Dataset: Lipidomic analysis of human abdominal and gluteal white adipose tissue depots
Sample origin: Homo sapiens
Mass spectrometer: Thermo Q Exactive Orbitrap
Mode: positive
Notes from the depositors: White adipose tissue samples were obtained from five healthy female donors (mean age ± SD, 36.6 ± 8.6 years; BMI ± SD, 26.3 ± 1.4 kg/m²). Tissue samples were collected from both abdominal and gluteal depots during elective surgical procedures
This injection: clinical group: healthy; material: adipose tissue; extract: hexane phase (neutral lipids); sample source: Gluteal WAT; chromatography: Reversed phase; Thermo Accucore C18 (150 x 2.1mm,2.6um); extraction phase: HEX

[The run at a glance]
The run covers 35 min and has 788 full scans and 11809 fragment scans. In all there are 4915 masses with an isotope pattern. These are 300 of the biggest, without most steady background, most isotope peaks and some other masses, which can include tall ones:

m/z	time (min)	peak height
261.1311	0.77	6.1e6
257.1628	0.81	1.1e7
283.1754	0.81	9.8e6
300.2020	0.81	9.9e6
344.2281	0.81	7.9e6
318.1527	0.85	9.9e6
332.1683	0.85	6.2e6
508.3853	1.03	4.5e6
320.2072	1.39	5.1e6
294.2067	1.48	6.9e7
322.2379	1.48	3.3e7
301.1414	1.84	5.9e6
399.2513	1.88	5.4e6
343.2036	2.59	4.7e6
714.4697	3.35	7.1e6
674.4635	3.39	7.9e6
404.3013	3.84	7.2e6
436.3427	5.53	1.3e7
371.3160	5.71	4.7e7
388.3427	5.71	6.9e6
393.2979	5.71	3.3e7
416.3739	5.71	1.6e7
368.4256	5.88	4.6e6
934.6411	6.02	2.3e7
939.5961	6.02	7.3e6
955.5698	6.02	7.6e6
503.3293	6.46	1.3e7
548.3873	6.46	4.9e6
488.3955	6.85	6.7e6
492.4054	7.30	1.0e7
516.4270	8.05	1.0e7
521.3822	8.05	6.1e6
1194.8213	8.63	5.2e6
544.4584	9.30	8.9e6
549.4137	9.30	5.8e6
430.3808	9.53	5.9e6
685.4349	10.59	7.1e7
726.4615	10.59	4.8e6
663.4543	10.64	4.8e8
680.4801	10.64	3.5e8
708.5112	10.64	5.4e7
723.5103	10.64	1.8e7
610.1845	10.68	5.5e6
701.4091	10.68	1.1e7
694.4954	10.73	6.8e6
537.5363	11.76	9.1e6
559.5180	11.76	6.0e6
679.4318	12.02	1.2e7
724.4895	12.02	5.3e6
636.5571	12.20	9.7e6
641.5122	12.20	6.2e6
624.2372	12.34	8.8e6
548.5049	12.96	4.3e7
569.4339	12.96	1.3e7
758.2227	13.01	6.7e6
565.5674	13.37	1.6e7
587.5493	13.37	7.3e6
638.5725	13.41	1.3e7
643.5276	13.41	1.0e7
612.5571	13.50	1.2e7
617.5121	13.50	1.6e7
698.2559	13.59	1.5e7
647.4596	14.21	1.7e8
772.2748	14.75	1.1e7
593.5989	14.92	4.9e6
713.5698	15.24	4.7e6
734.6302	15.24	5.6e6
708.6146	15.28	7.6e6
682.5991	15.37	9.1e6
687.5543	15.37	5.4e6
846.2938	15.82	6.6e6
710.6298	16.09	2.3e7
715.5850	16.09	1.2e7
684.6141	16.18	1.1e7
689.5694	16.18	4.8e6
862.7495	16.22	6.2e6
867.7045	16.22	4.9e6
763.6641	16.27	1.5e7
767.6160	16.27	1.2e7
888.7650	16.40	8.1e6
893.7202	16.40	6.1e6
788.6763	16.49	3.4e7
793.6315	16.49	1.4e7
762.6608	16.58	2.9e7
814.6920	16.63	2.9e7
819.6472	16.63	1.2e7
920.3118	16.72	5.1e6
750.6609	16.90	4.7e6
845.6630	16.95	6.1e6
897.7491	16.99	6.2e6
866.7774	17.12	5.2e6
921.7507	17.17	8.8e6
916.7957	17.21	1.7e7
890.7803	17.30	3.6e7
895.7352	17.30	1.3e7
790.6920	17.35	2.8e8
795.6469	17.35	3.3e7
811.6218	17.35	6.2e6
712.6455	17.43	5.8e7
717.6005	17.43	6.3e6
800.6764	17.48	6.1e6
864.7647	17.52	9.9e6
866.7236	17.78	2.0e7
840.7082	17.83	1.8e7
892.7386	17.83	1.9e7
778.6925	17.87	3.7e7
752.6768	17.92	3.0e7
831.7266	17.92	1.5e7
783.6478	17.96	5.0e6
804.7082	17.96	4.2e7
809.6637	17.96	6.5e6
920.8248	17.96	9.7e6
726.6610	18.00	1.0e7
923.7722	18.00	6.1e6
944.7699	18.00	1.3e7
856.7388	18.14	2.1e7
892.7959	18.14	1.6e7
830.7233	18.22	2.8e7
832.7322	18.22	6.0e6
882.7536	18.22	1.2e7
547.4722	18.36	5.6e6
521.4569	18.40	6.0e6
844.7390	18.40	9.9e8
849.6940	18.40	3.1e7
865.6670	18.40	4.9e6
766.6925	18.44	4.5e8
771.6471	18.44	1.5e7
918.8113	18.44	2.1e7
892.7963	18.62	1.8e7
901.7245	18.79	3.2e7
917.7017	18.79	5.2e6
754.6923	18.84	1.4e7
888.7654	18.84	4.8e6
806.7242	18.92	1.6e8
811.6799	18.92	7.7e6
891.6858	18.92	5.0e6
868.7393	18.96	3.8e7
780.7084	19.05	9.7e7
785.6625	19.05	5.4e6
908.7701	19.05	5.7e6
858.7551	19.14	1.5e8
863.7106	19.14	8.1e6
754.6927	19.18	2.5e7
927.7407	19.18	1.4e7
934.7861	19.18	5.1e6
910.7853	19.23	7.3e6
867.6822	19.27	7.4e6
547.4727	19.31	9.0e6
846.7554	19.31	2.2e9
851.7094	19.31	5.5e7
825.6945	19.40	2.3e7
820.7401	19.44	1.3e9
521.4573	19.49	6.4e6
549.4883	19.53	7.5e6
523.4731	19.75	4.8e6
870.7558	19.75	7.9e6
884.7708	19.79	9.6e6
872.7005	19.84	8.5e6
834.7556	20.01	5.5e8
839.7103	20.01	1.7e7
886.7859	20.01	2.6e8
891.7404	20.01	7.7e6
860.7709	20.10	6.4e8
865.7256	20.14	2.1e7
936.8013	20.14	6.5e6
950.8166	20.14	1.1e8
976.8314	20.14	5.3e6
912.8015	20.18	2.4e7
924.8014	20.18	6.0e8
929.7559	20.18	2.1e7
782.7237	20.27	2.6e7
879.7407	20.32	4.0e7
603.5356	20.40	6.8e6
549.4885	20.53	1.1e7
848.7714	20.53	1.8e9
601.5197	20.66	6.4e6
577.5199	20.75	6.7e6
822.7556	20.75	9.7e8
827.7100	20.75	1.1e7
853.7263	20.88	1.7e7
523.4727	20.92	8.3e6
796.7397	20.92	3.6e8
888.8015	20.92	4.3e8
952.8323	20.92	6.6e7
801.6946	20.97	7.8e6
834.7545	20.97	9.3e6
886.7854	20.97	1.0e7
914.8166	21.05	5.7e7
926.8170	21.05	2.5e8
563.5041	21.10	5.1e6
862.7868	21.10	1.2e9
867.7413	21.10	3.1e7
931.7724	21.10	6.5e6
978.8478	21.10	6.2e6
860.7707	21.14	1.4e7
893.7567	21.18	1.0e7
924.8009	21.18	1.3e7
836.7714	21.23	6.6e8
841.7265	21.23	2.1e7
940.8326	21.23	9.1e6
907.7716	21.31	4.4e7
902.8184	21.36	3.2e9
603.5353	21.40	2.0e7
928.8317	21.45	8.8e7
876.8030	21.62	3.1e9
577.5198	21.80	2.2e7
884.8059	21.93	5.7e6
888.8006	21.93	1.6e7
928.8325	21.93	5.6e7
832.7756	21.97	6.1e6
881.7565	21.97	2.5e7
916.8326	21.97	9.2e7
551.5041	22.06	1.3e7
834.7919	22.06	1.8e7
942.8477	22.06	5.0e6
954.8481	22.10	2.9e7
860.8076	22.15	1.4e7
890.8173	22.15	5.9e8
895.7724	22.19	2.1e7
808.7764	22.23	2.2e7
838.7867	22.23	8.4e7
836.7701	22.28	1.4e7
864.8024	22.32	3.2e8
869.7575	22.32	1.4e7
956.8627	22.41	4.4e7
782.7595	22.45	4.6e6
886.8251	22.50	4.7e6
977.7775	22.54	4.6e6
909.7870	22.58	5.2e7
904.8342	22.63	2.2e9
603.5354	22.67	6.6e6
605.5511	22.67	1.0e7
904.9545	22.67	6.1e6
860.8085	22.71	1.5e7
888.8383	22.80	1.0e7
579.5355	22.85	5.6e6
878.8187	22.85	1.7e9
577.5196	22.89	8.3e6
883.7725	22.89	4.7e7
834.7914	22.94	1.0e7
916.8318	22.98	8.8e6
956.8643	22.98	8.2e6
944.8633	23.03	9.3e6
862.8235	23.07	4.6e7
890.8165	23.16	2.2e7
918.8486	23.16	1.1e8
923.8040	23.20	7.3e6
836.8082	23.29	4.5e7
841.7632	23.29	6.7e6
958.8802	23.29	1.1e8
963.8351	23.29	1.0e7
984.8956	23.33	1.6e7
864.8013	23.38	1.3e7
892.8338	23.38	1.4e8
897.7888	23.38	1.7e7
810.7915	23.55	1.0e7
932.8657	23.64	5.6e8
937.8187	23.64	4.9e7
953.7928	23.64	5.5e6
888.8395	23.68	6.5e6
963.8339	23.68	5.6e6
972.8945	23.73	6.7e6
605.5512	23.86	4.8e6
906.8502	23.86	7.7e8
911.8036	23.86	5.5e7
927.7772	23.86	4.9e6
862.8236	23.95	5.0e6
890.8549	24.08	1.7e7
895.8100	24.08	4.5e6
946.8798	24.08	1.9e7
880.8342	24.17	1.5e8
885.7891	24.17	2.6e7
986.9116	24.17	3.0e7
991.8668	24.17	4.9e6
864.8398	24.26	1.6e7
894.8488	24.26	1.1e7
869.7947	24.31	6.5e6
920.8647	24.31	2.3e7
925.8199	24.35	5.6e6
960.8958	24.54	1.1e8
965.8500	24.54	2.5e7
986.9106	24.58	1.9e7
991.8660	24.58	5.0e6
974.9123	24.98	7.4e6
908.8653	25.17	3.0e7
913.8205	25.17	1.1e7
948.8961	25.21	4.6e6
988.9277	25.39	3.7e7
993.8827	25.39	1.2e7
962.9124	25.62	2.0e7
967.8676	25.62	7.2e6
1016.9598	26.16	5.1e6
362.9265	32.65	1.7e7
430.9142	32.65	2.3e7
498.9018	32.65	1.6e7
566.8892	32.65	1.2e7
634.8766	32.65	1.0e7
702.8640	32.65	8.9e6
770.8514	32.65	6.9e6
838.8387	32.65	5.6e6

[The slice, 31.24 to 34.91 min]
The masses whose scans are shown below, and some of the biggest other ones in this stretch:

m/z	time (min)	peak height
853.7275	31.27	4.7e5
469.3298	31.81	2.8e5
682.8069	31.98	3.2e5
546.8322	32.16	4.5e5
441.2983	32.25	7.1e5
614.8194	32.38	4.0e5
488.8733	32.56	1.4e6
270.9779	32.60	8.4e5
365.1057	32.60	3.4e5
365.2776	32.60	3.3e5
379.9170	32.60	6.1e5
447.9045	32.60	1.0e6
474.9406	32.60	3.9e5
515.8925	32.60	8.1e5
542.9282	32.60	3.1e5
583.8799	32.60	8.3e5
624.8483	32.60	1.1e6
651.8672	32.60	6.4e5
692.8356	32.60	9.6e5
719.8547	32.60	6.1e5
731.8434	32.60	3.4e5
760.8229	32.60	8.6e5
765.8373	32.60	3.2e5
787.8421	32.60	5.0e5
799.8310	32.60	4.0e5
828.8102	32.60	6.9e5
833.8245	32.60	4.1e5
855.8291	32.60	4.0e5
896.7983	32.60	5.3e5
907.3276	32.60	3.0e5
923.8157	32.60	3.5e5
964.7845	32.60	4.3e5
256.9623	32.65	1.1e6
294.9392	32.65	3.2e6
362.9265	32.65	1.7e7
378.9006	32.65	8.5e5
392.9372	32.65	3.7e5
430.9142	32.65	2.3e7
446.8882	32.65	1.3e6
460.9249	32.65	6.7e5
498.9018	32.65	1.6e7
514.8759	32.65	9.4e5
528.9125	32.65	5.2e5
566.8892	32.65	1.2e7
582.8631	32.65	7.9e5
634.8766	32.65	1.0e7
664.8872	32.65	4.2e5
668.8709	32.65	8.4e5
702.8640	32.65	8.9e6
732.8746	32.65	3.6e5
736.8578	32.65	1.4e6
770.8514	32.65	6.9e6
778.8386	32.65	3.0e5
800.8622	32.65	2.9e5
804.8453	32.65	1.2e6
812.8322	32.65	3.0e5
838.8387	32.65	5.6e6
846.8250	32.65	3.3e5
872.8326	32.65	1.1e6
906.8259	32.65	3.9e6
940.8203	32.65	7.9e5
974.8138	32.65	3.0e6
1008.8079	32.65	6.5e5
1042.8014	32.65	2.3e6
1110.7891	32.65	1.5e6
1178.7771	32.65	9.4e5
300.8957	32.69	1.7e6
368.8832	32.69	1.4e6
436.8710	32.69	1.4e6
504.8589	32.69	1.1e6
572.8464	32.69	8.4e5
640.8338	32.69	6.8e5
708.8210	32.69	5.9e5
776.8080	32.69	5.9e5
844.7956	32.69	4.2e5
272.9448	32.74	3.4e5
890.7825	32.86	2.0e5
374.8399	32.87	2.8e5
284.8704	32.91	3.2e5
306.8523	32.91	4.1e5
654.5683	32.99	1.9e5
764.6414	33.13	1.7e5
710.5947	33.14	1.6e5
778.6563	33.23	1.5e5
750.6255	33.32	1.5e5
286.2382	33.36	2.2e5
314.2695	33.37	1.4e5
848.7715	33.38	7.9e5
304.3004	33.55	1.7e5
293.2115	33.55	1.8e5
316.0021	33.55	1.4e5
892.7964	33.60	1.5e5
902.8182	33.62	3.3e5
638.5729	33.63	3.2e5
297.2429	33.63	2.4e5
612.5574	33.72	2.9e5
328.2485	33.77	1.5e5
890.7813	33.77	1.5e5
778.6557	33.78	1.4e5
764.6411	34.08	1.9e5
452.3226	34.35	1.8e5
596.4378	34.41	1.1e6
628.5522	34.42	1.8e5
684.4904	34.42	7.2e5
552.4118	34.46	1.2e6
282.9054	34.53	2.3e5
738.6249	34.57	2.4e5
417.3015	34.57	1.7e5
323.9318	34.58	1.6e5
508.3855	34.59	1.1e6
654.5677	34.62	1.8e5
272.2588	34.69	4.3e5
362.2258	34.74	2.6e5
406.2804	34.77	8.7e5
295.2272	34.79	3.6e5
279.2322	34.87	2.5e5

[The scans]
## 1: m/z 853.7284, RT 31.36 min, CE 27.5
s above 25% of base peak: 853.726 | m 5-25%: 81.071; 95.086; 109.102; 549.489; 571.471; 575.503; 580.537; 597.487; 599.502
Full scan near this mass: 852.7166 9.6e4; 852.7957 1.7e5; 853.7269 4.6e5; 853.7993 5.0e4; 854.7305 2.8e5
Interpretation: Best ion formula, uncertain: C53H98NaO6+.
Peaks:
  853.726 = precursor
  599.502 = C37H68NaO4+
  597.487 = C37H66NaO4+
  575.503 = C35H68NaO4+
  571.471 = C35H64NaO4+
  109.102 = C8H13+
  95.086 = C7H11+
  81.071 = C6H9+

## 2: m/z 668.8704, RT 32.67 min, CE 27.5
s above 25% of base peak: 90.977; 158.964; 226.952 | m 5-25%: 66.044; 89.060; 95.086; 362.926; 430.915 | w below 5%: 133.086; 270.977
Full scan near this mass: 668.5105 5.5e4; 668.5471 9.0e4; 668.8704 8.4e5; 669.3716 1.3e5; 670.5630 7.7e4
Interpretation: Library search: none. Formula: undetermined. Small ions: 95.086 C7H11+, 89.060 C4H9O2+.

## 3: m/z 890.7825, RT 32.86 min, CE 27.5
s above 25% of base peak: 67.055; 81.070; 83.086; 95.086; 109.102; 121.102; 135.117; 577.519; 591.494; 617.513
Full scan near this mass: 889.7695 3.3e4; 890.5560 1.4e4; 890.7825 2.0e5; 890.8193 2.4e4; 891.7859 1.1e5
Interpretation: Best ion formula, uncertain: C55H104NO7+.
Peaks:
  109.102 = C8H13+
  95.086 = C7H11+
  83.086 = C6H11+
  81.070 = C6H9+
  67.055 = C5H7+

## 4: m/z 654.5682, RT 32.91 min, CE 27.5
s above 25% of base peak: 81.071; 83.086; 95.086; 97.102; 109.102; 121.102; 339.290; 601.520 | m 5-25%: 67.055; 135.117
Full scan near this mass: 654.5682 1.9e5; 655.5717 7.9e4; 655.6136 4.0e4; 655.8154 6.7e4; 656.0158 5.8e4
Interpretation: Best ion formula, uncertain: C39H76NO6+.
Peaks:
  601.520 = C39H69O4+ (loss of 2 H2O + NH3)
  339.290 = C21H39O3+
  109.102 = C8H13+
  97.102 = C7H13+
  95.086 = C7H11+
  83.086 = C6H11+
  81.071 = C6H9+
  67.055 = C5H7+

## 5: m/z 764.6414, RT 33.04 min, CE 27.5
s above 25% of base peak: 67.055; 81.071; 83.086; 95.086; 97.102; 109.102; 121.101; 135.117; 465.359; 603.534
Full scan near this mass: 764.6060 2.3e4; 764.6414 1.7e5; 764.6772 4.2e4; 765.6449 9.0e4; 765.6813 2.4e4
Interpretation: Best ion formula, uncertain: C46H86NO7+.
Peaks:
  465.359 = C28H49O5+
  109.102 = C8H13+
  97.102 = C7H13+
  95.086 = C7H11+
  83.086 = C6H11+
  81.071 = C6H9+
  67.055 = C5H7+

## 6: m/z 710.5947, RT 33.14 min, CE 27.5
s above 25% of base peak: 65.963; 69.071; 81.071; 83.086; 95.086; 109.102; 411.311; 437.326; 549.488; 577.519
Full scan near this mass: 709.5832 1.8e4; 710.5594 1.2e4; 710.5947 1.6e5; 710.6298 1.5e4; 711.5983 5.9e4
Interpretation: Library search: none. Formula: undetermined. Small ions: 109.102 C8H13+, 95.086 C7H11+, 83.086 C6H11+, 81.071 C6H9+, 69.071 C5H9+.

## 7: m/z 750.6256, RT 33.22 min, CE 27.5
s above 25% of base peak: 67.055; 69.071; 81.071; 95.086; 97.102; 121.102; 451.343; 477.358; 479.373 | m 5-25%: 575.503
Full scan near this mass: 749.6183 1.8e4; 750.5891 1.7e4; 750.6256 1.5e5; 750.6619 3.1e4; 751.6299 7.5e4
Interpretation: C45H84NO7+; most likely C45H80O7 as [M+NH4]+. No structure assigned.
Peaks:
  451.343 = C27H47O5+
  97.102 = C7H13+
  95.086 = C7H11+
  81.071 = C6H9+
  69.071 = C5H9+
  67.055 = C5H7+

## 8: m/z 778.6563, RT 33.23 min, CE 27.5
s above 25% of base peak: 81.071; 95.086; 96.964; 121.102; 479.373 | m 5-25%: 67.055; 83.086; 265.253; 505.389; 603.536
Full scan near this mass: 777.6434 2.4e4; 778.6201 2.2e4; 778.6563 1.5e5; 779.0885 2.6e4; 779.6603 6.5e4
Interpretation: Best ion formula, uncertain: C47H88NO7+.
Peaks:
  603.536 = C39H71O4+
  479.373 = C29H51O5+
  95.086 = C7H11+
  83.086 = C6H11+
  81.071 = C6H9+
  67.055 = C5H7+

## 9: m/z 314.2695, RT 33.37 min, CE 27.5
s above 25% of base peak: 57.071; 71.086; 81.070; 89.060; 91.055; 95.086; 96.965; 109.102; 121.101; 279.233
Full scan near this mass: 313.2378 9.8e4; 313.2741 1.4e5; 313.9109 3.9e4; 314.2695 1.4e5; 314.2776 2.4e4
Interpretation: Lipid FA 18:2;O (C18H32O3, [M+NH4]+); chains and positions are not fixed.
Peaks:
  279.233 = C18H31O2+ (loss of H2O + NH3)
  109.102 = C8H13+
  95.086 = C7H11+
  91.055 = C7H7+
  81.070 = C6H9+
  71.086 = C5H11+
  57.071 = C4H9+

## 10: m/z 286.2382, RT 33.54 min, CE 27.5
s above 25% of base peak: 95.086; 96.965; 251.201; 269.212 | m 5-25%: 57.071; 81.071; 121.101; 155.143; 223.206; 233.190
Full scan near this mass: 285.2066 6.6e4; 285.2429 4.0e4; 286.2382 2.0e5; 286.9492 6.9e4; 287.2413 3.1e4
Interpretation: C16H32NO3+; most likely C16H28O3 as [M+NH4]+. No structure assigned.
Peaks:
  269.212 = C16H29O3+ (loss of NH3)
  251.201 = C16H27O2+ (loss of H2O + NH3)
  233.190 = C16H25O+ (loss of 2 H2O + NH3)
  223.206 = C15H27O+ (loss of CH5NO2)
  155.143 = C10H19O+
  95.086 = C7H11+
  81.071 = C6H9+
  57.071 = C4H9+

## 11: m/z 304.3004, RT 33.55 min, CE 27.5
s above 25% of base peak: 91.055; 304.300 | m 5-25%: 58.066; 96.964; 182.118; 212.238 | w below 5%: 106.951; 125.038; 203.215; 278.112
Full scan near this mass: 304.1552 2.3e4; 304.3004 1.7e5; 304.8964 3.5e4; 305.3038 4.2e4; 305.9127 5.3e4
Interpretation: Benzododecinium, CCCCCCCCCCCC[N+](C)(C)Cc1ccccc1 or a close isomer (C21H38N, [M]+).
Peaks:
  304.300 = precursor
  212.238 = C14H30N+ (loss of C7H8)
  91.055 = C7H7+
  58.066 = C3H8N+

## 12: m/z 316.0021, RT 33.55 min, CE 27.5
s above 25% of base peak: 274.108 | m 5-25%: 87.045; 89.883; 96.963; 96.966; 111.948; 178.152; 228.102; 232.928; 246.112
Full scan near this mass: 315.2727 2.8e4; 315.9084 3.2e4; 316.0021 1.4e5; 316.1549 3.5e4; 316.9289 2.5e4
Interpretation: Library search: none. Formula: undetermined. Small ions: 87.045 C4H7O2+.

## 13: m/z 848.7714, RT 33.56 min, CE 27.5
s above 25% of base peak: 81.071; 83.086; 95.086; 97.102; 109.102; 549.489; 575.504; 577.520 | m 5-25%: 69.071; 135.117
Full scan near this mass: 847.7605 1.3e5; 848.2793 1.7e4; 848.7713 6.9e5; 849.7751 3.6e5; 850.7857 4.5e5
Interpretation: Level 3: TG 50:2 | C53H98O6 | [M+NH4]+. Only the total of carbons and double bonds is known.
Peaks:
  577.520 = C37H69O4+
  575.504 = C37H67O4+
  549.489 = C35H65O4+
  109.102 = C8H13+
  97.102 = C7H13+
  95.086 = C7H11+
  83.086 = C6H11+
  81.071 = C6H9+
  69.071 = C5H9+

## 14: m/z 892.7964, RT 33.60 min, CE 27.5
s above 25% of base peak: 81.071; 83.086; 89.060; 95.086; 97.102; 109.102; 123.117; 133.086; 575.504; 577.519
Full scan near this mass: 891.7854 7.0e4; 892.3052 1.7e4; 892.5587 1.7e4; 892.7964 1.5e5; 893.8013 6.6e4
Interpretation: Ion formula C55H106NO7+; adduct and structure open.
Peaks:
  575.504 = C37H67O4+
  109.102 = C8H13+
  97.102 = C7H13+
  95.086 = C7H11+
  83.086 = C6H11+
  81.071 = C6H9+

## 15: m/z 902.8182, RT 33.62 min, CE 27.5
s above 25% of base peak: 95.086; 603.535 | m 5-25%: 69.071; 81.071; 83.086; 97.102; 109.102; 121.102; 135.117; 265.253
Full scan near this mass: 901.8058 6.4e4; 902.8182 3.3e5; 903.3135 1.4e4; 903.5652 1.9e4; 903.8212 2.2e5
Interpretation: Lipid: TG 54:3 (C57H104O6, [M+NH4]+).
Peaks:
  603.535 = C39H71O4+
  265.253 = C18H33O+
  109.102 = C8H13+
  97.102 = C7H13+
  95.086 = C7H11+
  83.086 = C6H11+
  81.071 = C6H9+
  69.071 = C5H9+

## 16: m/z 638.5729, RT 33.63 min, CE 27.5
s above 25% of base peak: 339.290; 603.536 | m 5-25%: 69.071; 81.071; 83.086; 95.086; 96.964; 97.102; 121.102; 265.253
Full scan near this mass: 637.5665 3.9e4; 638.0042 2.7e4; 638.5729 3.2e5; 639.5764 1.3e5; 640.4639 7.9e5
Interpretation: Level 3: DG 18:1_18:1 | C39H72O5 | [M+NH4]+. Double-bond positions are not determined.
Peaks:
  603.536 = C39H71O4+ (loss of H2O + NH3)
  265.253 = C18H33O+
  97.102 = C7H13+
  95.086 = C7H11+
  83.086 = C6H11+
  81.071 = C6H9+
  69.071 = C5H9+

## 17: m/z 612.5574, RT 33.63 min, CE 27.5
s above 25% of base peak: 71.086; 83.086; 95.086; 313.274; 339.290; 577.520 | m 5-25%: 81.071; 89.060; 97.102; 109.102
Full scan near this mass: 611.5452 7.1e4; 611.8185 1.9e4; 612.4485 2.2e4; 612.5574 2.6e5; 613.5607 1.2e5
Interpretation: [M+NH4]+ of DG 16:0_18:1, C37H70O5 (rule-based lipid annotation).
Peaks:
  577.520 = C37H69O4+ (loss of H2O + NH3)
  339.290 = C21H39O3+
  313.274 = C19H37O3+
  109.102 = C8H13+
  97.102 = C7H13+
  95.086 = C7H11+
  83.086 = C6H11+
  81.071 = C6H9+
  71.086 = C5H11+

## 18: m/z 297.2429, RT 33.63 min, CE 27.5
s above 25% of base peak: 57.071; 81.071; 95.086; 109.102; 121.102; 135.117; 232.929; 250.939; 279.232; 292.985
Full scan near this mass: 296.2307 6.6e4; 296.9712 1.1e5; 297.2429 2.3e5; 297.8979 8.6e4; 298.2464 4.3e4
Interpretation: Ion formula C18H33O3+; adduct and structure open.
Peaks:
  109.102 = C8H13+
  95.086 = C7H11+
  81.071 = C6H9+
  57.071 = C4H9+

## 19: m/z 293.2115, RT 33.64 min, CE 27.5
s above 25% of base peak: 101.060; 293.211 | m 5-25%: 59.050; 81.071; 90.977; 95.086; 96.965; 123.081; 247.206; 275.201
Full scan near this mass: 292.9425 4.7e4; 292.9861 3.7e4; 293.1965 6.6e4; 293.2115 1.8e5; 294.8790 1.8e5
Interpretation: Ion formula C18H29O3+; adduct and structure open.
Peaks:
  293.211 = precursor
  247.206 = C17H27O+ (loss of CH2O2)
  123.081 = C8H11O+
  101.060 = C5H9O2+
  95.086 = C7H11+
  81.071 = C6H9+
  59.050 = C3H7O+

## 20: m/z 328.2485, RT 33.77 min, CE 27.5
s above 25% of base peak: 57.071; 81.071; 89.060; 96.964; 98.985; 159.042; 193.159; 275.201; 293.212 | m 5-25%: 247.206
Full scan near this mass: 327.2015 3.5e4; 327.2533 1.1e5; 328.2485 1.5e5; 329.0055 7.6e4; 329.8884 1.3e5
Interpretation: C18H34NO4+; most likely C18H30O4 as [M+NH4]+. No structure assigned.
Peaks:
  293.212 = C18H29O3+ (loss of H2O + NH3)
  275.201 = C18H27O2+ (loss of 2 H2O + NH3)
  247.206 = C17H27O+
  193.159 = C13H21O+
  81.071 = C6H9+
  57.071 = C4H9+

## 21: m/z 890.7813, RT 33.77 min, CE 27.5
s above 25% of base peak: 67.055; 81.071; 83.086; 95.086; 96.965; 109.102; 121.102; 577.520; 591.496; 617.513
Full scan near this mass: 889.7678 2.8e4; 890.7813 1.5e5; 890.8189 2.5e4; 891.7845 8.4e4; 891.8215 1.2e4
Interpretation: Best ion formula, uncertain: C55H104NO7+.
Peaks:
  577.520 = C37H69O4+
  109.102 = C8H13+
  95.086 = C7H11+
  83.086 = C6H11+
  81.071 = C6H9+
  67.055 = C5H7+

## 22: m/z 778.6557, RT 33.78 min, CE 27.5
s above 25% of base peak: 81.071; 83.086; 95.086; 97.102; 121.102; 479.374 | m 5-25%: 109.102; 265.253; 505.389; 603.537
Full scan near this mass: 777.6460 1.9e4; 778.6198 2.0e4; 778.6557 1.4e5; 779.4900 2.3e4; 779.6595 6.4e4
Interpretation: Best ion formula, uncertain: C47H88NO7+.
Peaks:
  603.537 = C39H71O4+
  505.389 = C31H53O5+
  479.374 = C29H51O5+
  265.253 = C18H33O+
  109.102 = C8H13+
  97.102 = C7H13+
  95.086 = C7H11+
  83.086 = C6H11+
  81.071 = C6H9+

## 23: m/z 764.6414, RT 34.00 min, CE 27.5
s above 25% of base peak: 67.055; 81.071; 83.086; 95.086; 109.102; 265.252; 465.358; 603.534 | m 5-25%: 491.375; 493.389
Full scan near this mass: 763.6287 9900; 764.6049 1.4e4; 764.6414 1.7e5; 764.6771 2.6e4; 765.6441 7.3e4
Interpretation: Best ion formula, uncertain: C46H86NO7+.
Peaks:
  493.389 = C30H53O5+
  491.375 = C30H51O5+
  465.358 = C28H49O5+
  109.102 = C8H13+
  95.086 = C7H11+
  83.086 = C6H11+
  81.071 = C6H9+
  67.055 = C5H7+

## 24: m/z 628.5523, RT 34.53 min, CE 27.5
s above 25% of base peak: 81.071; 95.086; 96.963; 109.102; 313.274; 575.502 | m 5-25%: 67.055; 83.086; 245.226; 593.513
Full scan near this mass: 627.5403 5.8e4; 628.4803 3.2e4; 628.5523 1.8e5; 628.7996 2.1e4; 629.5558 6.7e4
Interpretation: Best ion formula, uncertain: C37H74NO6+.
Peaks:
  313.274 = C19H37O3+
  109.102 = C8H13+
  95.086 = C7H11+
  83.086 = C6H11+
  81.071 = C6H9+
  67.055 = C5H7+

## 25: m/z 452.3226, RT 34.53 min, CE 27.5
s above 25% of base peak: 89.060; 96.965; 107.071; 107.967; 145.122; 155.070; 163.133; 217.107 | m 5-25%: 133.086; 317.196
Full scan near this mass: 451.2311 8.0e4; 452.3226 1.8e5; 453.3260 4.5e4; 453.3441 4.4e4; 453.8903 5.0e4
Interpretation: Likely Bis[2-(2-butoxyethoxy)ethyl] hexandioate, CCCCOCCOCCOC(=O)CCCCC(=O)OCCOCCOCCCC (C22H42O8, [M+NH4]+).
Structure candidates for C22H42O8 [M+NH4]+, most likely first:
  Bis[2-(2-butoxyethoxy)ethyl] hexandioate, CCCCOCCOCCOC(=O)CCCCC(=O)OCCOCCOCCCC, p=76%
  not listed, p=24%
Peaks:
  217.107 = C10H17O5+
  163.133 = C8H19O3+ (piece *OCCOCCOCCCC)
  155.070 = C8H11O3+
  145.122 = C8H17O2+ (piece *CCOCCOCCCC)
  133.086 = C6H13O3+
  107.071 = C4H11O3+
  89.060 = C4H9O2+

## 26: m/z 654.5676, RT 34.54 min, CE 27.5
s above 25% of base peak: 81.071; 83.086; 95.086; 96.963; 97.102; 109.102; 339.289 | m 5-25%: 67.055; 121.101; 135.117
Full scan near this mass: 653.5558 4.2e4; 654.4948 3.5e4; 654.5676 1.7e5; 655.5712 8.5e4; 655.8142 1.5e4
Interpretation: Ion formula C39H76NO6+; adduct and structure open.
Peaks:
  109.102 = C8H13+
  97.102 = C7H13+
  95.086 = C7H11+
  83.086 = C6H11+
  81.071 = C6H9+
  67.055 = C5H7+

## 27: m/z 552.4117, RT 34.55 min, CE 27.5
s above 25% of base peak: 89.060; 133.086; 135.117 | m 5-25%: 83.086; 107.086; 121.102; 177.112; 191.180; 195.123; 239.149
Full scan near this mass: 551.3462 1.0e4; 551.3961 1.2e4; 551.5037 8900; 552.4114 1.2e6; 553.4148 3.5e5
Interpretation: Best ion formula, uncertain: C28H58NO9+.
Peaks:
  239.149 = C10H23O6+
  195.123 = C8H19O5+
  191.180 = C14H23+
  177.112 = C8H17O4+
  133.086 = C6H13O3+
  107.086 = C8H11+
  89.060 = C4H9O2+
  83.086 = C6H11+

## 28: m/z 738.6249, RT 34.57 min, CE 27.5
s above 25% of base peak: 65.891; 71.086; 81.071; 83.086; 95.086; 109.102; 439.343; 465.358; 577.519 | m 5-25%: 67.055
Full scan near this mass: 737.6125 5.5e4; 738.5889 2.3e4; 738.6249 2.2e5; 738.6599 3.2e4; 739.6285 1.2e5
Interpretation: Best ion formula, uncertain: C44H84NO7+.
Peaks:
  465.358 = C28H49O5+
  439.343 = C26H47O5+
  109.102 = C8H13+
  95.086 = C7H11+
  83.086 = C6H11+
  81.071 = C6H9+
  71.086 = C5H11+
  67.055 = C5H7+

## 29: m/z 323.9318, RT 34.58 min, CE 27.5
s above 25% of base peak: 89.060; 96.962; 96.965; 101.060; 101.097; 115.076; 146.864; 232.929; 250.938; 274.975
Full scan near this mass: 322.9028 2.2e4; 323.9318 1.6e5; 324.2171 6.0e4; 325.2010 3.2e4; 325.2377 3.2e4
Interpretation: Likely inorganic or metal-containing ion.

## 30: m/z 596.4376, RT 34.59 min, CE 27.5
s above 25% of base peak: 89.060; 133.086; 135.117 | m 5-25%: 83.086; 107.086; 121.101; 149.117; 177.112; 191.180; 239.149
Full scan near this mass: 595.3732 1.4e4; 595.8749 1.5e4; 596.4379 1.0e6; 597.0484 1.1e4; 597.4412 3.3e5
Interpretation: Best ion formula, uncertain: C30H62NO10+.
Peaks:
  239.149 = C10H23O6+
  191.180 = C14H23+
  177.112 = C8H17O4+
  133.086 = C6H13O3+
  107.086 = C8H11+
  89.060 = C4H9O2+
  83.086 = C6H11+

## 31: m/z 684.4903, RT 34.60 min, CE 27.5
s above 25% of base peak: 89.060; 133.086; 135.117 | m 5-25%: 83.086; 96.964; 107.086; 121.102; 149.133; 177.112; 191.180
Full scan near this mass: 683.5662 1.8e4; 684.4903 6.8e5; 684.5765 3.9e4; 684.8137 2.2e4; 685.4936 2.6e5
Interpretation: C34H70NO12+; most likely C34H66O12 as [M+NH4]+. No structure assigned.
Structure candidates for C34H66O12 [M+NH4]+, most likely first:
  CC(C)CC(C)(C#CC(C)(CC(C)C)OCCOCCOCCOCCOCCO)OCCOCCOCCOCCOCCO, p=21%
  not listed, p=79%
Peaks:
  191.180 = C14H23+
  177.112 = C8H17O4+
  133.086 = C6H13O3+
  107.086 = C8H11+
  89.060 = C4H9O2+
  83.086 = C6H11+

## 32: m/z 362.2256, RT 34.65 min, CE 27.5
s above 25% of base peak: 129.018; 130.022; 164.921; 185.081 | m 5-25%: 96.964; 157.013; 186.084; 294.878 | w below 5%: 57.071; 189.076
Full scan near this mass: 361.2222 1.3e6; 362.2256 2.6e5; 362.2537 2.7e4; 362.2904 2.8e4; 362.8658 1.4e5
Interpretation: Likely Tributyl citrate, CCCCOC(=O)CC(O)(CC(=O)OCCCC)C(=O)OCCCC (C18H32O7, [M+H]+). The selected precursor is its M+1 isotope peak.

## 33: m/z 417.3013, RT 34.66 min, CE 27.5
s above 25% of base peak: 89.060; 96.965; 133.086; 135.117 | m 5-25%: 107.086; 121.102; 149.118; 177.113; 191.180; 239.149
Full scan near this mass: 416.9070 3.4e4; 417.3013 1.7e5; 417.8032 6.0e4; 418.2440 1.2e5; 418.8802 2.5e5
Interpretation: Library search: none. Formula: undetermined. Small ions: 133.086 C6H13O3+, 107.086 C8H11+, 89.060 C4H9O2+. Often a marker: 133.086 (polyethylene glycol unit), 89.060 (polyethylene glycol unit); isomers are possible.

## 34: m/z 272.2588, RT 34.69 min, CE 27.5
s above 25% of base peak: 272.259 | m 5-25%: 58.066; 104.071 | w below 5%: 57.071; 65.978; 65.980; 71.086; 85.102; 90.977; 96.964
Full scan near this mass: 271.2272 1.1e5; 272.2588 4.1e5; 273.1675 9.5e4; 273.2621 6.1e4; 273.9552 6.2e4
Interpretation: [M+H]+ of C16H33NO2; a weak lead is 2-(Dodecyldimethylammonio)acetate, CCCCCCCCCCCC[N+](C)(C)CC(=O)[O-] or something close to it. Class: Carboxylic acids and derivatives.
Peaks:
  272.259 = precursor
  104.071 = C4H10NO2+
  85.102 = C6H13+
  71.086 = C5H11+
  58.066 = C3H8N+
  57.071 = C4H9+

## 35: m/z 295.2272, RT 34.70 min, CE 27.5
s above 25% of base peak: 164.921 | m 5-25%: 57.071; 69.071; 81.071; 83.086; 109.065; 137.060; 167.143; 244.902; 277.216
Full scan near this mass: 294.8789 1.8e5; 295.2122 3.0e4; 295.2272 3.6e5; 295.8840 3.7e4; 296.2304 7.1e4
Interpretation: C18H31O3+; most likely C18H30O3 as [M+H]+. No structure assigned. Much of the strong signal is not assigned to this ion.

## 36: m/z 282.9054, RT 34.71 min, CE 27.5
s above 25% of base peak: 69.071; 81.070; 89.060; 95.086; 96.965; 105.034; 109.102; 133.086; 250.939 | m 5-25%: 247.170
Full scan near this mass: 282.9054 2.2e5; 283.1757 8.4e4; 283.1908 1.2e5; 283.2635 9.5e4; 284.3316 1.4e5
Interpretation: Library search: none. Formula: undetermined. Small ions: 81.070 C6H9+, 69.071 C5H9+. The spectrum may be mixed.

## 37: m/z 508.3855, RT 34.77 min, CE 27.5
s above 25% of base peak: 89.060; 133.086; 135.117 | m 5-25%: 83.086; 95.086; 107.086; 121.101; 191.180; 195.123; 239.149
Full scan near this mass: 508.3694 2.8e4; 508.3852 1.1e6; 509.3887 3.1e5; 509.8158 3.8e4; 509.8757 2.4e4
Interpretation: C26H54NO8+; most likely C26H50O8 as [M+NH4]+. No structure assigned.
Peaks:
  239.149 = C10H23O6+
  195.123 = C8H19O5+
  191.180 = C14H23+
  133.086 = C6H13O3+
  107.086 = C8H11+
  95.086 = C7H11+
  89.060 = C4H9O2+
  83.086 = C6H11+

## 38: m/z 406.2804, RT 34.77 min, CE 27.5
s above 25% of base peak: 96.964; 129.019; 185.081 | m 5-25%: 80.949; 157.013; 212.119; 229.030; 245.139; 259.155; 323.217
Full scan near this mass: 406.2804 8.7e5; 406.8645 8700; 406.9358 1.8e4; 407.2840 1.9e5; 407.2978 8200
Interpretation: C20H40NO7+; most likely C20H36O7 as [M+NH4]+. No structure assigned. This scan alone may not settle the call.
Structure candidates for C20H36O7 [M+NH4]+, most likely first:
  CCCCCCOC(=O)C(O)(CC(=O)OCCCC)CC(=O)OCCCC, p=16%
  CCCCCCOC(=O)CC(O)(CC(=O)OCCCC)C(=O)OCCCC (in silico), p=9%
  not listed, p=75%
Peaks:
  259.155 = C13H23O5+
  245.139 = C12H21O5+
  185.081 = C9H13O4+
  157.013 = C6H5O5+
  129.019 = C5H5O4+

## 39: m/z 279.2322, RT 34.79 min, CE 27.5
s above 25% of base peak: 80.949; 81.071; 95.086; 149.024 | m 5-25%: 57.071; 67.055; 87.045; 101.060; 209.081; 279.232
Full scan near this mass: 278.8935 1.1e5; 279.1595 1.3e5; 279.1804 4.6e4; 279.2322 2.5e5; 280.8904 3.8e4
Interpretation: Ion formula C18H31O2+; adduct and structure open. Much of the strong signal is not assigned to this ion. The spectrum may be mixed.

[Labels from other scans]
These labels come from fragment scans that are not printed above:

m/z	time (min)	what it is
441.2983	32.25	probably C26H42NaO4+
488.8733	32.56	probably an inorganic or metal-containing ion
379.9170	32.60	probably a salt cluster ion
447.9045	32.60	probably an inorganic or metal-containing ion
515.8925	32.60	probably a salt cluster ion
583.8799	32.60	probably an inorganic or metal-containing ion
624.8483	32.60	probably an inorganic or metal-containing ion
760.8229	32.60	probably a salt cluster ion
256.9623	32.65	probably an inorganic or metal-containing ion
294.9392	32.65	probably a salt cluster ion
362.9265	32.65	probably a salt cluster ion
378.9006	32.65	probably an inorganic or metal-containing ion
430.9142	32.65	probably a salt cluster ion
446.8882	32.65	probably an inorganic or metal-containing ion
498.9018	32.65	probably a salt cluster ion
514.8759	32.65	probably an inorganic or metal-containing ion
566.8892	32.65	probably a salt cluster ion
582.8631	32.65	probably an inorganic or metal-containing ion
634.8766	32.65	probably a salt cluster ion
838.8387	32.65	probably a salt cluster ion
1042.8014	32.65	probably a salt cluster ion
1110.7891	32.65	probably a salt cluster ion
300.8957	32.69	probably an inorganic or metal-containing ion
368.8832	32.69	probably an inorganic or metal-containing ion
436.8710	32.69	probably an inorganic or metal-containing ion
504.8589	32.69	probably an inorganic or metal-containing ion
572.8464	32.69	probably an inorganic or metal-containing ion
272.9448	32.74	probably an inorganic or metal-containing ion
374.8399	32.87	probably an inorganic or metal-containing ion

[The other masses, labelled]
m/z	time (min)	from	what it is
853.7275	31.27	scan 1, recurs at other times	tentatively C53H98NaO6+ (perhaps background, or a peak's tail)
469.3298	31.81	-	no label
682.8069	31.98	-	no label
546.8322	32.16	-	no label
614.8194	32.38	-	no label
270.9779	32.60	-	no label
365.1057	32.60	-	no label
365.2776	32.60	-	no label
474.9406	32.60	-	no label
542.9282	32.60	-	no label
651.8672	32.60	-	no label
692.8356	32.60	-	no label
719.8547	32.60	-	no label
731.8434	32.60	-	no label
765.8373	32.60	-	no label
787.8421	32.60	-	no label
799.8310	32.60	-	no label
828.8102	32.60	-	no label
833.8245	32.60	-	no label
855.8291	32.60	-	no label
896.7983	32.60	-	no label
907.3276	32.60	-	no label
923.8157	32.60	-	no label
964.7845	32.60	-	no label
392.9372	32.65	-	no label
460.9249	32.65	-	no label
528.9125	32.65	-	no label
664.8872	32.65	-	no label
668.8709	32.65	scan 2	no label
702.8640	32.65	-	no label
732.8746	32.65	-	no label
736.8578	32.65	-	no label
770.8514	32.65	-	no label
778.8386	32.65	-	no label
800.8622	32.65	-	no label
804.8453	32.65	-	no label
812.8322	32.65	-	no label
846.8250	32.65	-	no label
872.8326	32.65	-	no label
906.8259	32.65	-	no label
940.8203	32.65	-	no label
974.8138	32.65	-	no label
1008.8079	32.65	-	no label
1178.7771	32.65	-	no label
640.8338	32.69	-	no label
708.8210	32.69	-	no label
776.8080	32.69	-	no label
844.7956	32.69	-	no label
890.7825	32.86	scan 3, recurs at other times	tentatively C55H104NO7+ (perhaps background, or a peak's tail)
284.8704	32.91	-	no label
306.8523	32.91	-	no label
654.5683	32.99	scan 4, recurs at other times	tentatively C39H76NO6+ (perhaps background, or a peak's tail)
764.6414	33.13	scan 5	tentatively C46H86NO7+
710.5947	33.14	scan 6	no label
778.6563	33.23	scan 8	tentatively C47H88NO7+
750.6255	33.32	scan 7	probably C45H80O7 [M+NH4]+
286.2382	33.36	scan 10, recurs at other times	probably C16H28O3 [M+NH4]+ (perhaps background, or a peak's tail)
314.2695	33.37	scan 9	FA 18:2;O, C18H32O3 [M+NH4]+
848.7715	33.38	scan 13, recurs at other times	TG 50:2, C53H98O6 [M+NH4]+ (perhaps background, or a peak's tail)
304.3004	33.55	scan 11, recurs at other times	Benzododecinium or an isomer, C21H38N [M]+, usually a lab contaminant (perhaps background, or a peak's tail)
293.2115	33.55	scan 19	C18H29O3+
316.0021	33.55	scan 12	no label
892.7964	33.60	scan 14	C55H106NO7+
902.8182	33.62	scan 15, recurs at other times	TG 54:3, C57H104O6 [M+NH4]+ (perhaps background, or a peak's tail)
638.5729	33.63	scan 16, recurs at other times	DG 18:1_18:1, C39H72O5 [M+NH4]+ (perhaps background, or a peak's tail)
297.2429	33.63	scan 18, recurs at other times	C18H33O3+ (perhaps background, or a peak's tail)
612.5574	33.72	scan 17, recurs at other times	DG 16:0_18:1, C37H70O5 [M+NH4]+ (perhaps background, or a peak's tail)
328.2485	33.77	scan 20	probably C18H30O4 [M+NH4]+
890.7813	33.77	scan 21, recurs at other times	tentatively C55H104NO7+ (perhaps background, or a peak's tail)
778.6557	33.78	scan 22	tentatively C47H88NO7+
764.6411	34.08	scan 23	tentatively C46H86NO7+
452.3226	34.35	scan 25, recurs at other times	likely Bis[2-(2-butoxyethoxy)ethyl] hexandioate, C22H42O8 [M+NH4]+, usually a lab contaminant (perhaps background, or a peak's tail)
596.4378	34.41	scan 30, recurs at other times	tentatively C30H62NO10+ (perhaps background, or a peak's tail)
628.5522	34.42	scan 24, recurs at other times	tentatively C37H74NO6+ (perhaps background, or a peak's tail)
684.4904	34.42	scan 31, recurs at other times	probably C34H66O12 [M+NH4]+ (perhaps background, or a peak's tail)
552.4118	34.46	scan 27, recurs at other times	tentatively C28H58NO9+ (perhaps background, or a peak's tail)
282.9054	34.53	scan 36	no label
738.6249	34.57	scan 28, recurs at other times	tentatively C44H84NO7+ (perhaps background, or a peak's tail)
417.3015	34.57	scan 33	no label
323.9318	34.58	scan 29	probably an inorganic or metal-containing ion
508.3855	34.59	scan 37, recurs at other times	probably C26H50O8 [M+NH4]+ (perhaps background, or a peak's tail)
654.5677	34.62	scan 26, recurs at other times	C39H76NO6+ (perhaps background, or a peak's tail)
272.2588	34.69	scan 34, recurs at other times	tentatively 2-(Dodecyldimethylammonio)acetate or an isomer, C16H33NO2 [M+H]+, usually a lab contaminant (perhaps background, or a peak's tail)
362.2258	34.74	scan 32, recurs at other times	perhaps an isotope peak of C18H33O7+ (perhaps background, or a peak's tail)
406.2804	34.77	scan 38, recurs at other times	probably C20H36O7 [M+NH4]+ (perhaps background, or a peak's tail)
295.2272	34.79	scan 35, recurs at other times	probably C18H30O3 [M+H]+ (the spectrum may be mixed) (perhaps background, or a peak's tail)
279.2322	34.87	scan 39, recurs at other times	probably C18H31O2+ (the spectrum may be mixed) (perhaps background, or a peak's tail)